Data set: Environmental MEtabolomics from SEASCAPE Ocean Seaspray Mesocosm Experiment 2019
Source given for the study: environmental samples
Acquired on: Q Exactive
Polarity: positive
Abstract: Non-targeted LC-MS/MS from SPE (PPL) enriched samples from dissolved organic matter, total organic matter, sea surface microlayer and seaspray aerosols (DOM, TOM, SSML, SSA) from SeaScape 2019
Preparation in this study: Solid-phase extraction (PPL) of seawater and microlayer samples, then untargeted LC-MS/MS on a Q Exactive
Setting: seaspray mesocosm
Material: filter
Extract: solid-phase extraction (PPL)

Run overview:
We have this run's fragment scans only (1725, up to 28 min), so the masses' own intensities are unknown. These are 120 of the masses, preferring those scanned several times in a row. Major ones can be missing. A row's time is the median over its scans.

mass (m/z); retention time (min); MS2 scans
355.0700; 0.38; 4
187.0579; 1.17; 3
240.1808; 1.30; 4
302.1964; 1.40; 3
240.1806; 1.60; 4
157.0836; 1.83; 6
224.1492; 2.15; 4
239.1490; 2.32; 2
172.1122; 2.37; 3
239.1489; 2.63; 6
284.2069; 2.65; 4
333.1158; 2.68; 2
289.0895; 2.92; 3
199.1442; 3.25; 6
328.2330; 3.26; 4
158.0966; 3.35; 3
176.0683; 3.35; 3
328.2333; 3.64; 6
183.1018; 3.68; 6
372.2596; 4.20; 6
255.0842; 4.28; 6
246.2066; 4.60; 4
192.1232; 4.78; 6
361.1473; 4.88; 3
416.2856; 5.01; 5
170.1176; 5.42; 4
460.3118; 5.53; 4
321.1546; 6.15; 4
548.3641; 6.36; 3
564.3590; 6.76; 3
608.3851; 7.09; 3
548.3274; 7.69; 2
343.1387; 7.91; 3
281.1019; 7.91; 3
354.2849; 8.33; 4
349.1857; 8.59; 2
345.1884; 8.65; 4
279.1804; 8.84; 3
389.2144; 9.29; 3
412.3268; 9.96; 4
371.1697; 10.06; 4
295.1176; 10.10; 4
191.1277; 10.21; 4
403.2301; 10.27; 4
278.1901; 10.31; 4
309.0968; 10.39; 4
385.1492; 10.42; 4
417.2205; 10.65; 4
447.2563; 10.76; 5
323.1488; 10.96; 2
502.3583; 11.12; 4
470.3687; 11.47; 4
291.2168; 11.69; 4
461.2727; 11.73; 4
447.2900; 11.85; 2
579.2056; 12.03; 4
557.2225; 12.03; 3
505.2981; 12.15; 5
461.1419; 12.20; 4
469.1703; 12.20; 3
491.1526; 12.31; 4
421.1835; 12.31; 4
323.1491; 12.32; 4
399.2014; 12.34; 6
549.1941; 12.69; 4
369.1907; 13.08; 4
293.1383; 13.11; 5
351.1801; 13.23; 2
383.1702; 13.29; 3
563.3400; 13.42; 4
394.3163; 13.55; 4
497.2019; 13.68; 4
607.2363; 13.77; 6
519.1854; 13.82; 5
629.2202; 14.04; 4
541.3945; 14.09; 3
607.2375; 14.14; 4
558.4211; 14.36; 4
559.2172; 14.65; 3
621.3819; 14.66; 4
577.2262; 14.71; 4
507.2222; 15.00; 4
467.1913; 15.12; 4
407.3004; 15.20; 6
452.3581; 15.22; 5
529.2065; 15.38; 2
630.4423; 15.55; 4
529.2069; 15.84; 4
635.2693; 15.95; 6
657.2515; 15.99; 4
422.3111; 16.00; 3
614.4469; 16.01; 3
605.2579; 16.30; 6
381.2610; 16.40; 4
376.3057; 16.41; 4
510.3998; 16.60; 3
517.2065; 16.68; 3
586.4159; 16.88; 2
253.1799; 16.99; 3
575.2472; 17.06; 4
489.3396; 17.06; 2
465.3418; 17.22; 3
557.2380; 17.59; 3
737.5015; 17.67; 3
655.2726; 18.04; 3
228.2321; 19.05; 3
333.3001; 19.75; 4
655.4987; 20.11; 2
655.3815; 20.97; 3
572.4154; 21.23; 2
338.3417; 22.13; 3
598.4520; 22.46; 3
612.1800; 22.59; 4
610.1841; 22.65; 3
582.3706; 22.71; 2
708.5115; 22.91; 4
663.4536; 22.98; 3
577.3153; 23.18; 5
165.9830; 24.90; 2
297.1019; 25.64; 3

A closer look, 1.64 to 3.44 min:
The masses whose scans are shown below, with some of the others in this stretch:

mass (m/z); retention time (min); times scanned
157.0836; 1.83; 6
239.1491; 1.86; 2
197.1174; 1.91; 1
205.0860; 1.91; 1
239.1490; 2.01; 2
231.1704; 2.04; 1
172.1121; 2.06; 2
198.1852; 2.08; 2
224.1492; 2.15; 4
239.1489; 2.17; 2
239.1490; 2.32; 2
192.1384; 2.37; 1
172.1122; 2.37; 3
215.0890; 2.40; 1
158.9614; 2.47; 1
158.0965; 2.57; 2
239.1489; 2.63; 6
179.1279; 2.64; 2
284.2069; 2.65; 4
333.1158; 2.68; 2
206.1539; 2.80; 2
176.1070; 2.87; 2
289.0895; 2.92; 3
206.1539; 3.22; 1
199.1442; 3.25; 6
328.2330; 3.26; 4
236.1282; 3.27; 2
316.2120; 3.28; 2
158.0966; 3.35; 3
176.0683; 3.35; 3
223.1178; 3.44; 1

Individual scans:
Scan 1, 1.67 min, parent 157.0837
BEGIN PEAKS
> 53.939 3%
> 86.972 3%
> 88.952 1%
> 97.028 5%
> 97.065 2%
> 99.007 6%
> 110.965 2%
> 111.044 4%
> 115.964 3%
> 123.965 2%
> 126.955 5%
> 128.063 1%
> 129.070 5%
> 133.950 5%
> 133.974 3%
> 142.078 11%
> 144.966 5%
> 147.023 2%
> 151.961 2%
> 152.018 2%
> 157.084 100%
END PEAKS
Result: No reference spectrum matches. No formula scored well. Low-mass fragments fit 111.044 C6H7O2+, 99.007 C4H3O3+, 97.028 C5H5O2+.

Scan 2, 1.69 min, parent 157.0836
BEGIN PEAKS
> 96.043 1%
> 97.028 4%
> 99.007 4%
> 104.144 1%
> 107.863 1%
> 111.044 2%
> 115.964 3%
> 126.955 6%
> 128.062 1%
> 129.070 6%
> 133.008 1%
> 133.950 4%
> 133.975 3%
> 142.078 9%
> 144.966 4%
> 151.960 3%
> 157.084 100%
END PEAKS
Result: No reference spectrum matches. No formula scored well. Low-mass fragments fit 111.044 C6H7O2+, 99.007 C4H3O3+, 97.028 C5H5O2+.

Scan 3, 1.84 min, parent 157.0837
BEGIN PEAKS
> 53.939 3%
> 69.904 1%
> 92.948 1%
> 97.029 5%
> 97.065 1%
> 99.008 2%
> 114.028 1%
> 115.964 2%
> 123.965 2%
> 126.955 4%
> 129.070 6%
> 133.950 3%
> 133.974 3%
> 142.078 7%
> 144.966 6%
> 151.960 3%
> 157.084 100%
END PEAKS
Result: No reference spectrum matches. No formula scored well. Low-mass fragments fit 97.029 C5H5O2+.

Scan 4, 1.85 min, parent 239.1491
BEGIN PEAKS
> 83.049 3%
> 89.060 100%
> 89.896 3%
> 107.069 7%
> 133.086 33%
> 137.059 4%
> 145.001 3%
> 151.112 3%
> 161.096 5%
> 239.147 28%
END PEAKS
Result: [M+H]+ of C10H22O6, probably pentaethylene glycol, OCCOCCOCCOCCOCCO. Likely class: Organooxygen compounds.
Chance of each structure for C10H22O6 [M+H]+: 88% pentaethylene glycol, OCCOCCOCCOCCOCCO; 12% other

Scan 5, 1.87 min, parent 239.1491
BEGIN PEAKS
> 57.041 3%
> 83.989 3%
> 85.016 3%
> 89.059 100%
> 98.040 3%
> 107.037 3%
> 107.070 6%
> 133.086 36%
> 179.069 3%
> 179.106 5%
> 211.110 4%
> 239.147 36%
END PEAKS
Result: [M+H]+ of C10H22O6, probably pentaethylene glycol, OCCOCCOCCOCCOCCO. Likely class: Organooxygen compounds.
Chance of each structure for C10H22O6 [M+H]+: 87% pentaethylene glycol, OCCOCCOCCOCCOCCO; 13% other

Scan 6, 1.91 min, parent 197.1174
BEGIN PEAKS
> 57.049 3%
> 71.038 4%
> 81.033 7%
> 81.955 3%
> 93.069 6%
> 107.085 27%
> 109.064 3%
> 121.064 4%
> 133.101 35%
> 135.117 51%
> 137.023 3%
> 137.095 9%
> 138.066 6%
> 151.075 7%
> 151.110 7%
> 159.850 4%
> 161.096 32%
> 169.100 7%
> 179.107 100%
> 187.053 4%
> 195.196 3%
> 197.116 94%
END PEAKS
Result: Neutral formula C11H16O3 ([M+H]+); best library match Loliolide, SMILES C1(O)CC(C)(C)C2=CC(=O)OC2(C)C1. No standard was run, so an isomer is possible. Belongs to Organoheterocyclic compounds / Benzofurans.

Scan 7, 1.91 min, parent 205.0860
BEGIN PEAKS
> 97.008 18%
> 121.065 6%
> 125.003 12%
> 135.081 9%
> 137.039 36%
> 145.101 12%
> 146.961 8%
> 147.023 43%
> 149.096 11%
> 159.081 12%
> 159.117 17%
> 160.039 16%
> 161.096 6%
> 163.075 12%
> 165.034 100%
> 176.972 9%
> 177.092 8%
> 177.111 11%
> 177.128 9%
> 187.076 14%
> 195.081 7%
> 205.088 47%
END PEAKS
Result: Tentative composition C12H13O3+.

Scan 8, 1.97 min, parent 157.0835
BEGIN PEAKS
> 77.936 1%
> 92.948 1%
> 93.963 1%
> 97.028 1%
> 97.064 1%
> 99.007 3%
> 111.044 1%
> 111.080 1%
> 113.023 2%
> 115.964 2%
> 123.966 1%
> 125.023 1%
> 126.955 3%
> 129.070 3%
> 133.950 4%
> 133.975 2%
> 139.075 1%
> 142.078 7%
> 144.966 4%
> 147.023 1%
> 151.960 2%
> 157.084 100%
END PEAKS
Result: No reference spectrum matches. No formula scored well. Low-mass fragments fit 111.044 C6H7O2+, 97.064 C6H9O+.

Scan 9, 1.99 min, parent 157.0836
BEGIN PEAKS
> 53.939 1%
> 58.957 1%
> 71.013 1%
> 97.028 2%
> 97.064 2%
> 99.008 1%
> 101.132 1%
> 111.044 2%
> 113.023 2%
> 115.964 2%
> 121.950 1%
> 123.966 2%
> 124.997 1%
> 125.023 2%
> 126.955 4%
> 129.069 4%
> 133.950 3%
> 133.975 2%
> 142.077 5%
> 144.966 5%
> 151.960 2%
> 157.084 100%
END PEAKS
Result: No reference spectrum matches. No formula scored well. Low-mass fragments fit 111.044 C6H7O2+, 97.064 C6H9O+, 97.028 C5H5O2+.

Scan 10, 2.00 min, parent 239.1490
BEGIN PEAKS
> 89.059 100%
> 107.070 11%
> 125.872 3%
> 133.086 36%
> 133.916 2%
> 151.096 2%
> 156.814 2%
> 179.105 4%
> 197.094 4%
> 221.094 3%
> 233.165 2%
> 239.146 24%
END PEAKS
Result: [M+H]+ of C10H22O6, probably pentaethylene glycol, OCCOCCOCCOCCOCCO.
Chance of each structure for C10H22O6 [M+H]+: 88% pentaethylene glycol, OCCOCCOCCOCCOCCO; 12% other

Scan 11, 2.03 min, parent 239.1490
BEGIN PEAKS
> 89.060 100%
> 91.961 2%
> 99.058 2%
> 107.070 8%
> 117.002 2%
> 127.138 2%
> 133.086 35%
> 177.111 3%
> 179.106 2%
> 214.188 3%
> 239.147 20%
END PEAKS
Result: [M+H]+ of C10H22O6, probably pentaethylene glycol, OCCOCCOCCOCCOCCO. Likely class: Organooxygen compounds.
Chance of each structure for C10H22O6 [M+H]+: 89% pentaethylene glycol, OCCOCCOCCOCCOCCO; 11% other

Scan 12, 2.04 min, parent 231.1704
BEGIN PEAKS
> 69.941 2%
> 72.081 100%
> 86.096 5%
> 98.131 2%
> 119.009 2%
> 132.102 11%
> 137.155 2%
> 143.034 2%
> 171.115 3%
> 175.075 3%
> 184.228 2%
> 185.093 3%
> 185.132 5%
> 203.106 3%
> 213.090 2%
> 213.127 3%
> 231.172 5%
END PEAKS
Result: Tentative composition C11H23N2O3+. This spectrum alone may not be enough to confirm it.

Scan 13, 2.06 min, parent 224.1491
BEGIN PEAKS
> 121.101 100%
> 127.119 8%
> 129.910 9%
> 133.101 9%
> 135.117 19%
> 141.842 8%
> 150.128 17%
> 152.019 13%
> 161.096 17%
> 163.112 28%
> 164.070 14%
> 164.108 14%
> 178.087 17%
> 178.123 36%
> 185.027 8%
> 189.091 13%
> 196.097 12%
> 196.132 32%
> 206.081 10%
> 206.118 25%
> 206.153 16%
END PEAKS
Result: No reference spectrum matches. No formula scored well.

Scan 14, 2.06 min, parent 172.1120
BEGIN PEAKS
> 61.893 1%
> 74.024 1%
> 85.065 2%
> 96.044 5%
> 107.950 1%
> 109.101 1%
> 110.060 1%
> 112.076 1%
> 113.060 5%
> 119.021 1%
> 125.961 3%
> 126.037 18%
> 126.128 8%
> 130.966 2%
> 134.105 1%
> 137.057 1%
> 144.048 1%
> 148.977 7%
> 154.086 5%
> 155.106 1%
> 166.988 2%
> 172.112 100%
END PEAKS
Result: Tentative composition C12H14N+. This spectrum alone may not be enough to confirm it.

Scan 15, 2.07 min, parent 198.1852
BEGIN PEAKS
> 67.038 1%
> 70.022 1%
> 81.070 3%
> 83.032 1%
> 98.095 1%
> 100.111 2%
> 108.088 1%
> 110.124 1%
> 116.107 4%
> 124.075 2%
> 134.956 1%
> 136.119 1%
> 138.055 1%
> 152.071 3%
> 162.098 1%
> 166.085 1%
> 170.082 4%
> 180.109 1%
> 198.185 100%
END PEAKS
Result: Likely formula C12H23NO ([M+H]+, ion C12H24NO+).

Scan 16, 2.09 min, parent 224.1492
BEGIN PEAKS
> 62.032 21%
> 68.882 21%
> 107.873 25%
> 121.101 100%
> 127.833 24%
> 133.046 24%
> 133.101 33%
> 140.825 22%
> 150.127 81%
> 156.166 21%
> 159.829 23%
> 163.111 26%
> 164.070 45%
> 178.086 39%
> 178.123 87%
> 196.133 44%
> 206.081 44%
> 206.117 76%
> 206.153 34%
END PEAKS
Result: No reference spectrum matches. No formula scored well.

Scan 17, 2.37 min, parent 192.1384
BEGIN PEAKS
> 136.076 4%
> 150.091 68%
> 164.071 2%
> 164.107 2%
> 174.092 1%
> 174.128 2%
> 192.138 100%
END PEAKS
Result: Likely formula C12H17NO ([M+H]+, ion C12H18NO+).

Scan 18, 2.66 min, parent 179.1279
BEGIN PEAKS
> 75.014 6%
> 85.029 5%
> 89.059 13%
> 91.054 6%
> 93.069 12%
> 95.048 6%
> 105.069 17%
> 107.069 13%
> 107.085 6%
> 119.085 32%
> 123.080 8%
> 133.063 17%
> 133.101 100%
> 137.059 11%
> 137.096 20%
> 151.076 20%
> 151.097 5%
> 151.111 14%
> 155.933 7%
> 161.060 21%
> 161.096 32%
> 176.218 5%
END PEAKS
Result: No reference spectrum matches. No formula scored well. Low-mass fragments fit 151.097 C7H11N4+.

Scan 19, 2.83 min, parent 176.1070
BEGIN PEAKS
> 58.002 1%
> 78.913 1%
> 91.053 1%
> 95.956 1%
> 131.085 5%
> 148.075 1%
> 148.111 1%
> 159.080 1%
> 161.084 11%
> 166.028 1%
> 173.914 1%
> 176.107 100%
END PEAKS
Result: Likely formula C11H13NO ([M+H]+, ion C11H14NO+).

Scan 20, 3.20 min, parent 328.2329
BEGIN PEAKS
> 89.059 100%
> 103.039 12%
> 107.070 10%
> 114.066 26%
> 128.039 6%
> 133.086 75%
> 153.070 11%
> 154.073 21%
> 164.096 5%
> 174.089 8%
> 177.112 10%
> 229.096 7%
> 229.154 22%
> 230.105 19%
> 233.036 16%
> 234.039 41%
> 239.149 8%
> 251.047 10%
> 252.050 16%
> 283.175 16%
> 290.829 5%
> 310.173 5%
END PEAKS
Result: Tentatively CCOCCOCCOCCOCCOCCOCCO (C14H30O7, [M+NH4]+). Likely class: Organooxygen compounds. This scan alone may not settle the call.
Chance of each structure for C14H30O7 [M+NH4]+: 53% CCOCCOCCOCCOCCOCCOCCO; 47% other

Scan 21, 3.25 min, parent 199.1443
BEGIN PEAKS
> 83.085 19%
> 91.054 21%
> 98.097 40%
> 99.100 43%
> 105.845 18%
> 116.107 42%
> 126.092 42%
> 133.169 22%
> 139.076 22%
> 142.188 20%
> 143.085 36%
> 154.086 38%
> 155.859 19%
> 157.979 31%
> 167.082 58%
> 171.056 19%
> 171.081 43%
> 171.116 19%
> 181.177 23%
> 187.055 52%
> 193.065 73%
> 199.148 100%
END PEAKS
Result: Tentative composition C10H19N2O2+. This scan alone may not settle the call.

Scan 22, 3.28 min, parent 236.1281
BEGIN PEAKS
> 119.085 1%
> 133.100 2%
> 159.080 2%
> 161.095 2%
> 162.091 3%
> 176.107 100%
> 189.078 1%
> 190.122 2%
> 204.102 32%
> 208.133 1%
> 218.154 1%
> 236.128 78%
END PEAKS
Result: The ion is C13H18NO3+.
Chance of each structure for C13H17NO3 [M+H]+: 32% COC(=O)C1(C)C=C2C(=C(C)C(=O)C2C)CN1; 3% COC(=O)C12C=CNC(=O)C1CC(C)=C(C)C2; 65% other

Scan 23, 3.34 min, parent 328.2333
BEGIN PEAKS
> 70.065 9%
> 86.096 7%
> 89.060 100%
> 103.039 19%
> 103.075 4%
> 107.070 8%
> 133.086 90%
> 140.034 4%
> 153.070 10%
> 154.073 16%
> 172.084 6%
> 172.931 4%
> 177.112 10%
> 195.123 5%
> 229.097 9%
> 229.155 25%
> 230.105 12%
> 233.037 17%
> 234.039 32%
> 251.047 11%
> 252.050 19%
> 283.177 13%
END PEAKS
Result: Likely formula C14H30O7 ([M+NH4]+, ion C14H34NO7+). This scan alone may not settle the call.
Chance of each structure for C14H30O7 [M+NH4]+: 31% CCOCCOCCOCCOCCOCCOCCO; 3% CCC(O)COCCOCCOCCOCCOCCO; 66% other

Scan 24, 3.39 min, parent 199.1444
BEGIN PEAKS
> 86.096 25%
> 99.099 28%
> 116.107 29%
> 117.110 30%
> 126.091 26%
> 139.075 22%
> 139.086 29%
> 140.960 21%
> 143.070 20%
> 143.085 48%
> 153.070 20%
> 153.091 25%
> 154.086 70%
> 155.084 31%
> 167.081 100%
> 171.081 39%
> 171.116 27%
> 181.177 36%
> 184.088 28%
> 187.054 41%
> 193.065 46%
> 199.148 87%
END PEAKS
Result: Tentative composition C10H19N2O2+. This scan alone may not settle the call.

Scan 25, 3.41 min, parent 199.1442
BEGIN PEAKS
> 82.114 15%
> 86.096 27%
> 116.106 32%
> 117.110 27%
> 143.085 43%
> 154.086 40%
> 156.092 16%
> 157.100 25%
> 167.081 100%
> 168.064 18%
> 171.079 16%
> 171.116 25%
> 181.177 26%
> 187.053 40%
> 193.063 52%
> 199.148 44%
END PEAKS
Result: Tentative composition C10H19N2O2+. This scan alone may not settle the call.

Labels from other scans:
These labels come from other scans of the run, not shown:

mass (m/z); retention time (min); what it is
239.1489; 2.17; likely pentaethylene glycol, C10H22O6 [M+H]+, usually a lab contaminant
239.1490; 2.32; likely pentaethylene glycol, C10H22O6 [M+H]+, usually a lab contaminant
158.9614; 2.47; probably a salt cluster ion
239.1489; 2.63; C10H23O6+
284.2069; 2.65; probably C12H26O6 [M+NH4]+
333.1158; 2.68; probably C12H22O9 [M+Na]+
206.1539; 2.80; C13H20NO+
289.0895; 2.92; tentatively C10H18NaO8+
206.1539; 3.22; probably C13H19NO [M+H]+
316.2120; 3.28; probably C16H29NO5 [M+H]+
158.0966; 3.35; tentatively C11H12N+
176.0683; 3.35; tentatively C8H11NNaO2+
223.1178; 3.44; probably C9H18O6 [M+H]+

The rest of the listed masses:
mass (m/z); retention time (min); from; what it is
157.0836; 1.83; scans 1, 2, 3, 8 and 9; not assigned
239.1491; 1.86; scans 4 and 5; likely pentaethylene glycol, C10H22O6 [M+H]+, usually a lab contaminant
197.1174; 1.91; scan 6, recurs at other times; putatively Loliolide, C11H16O3 [M+H]+ (perhaps background, or a peak's tail)
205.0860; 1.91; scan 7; tentatively C12H13O3+
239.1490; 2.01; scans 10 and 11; likely pentaethylene glycol, C10H22O6 [M+H]+, usually a lab contaminant
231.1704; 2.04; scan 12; tentatively C11H23N2O3+
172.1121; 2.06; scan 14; tentatively C12H14N+
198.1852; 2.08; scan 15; probably C12H23NO [M+H]+
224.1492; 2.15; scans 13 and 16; not assigned
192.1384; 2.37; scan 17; probably C12H17NO [M+H]+
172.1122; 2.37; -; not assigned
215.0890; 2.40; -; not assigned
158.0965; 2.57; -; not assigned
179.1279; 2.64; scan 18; not assigned
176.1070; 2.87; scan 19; probably C11H13NO [M+H]+
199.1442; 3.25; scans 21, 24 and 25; tentatively C10H19N2O2+
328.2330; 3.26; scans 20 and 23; tentatively CCOCCOCCOCCOCCOCCOCCO, C14H30O7 [M+NH4]+, usually a lab contaminant
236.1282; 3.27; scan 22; C13H18NO3+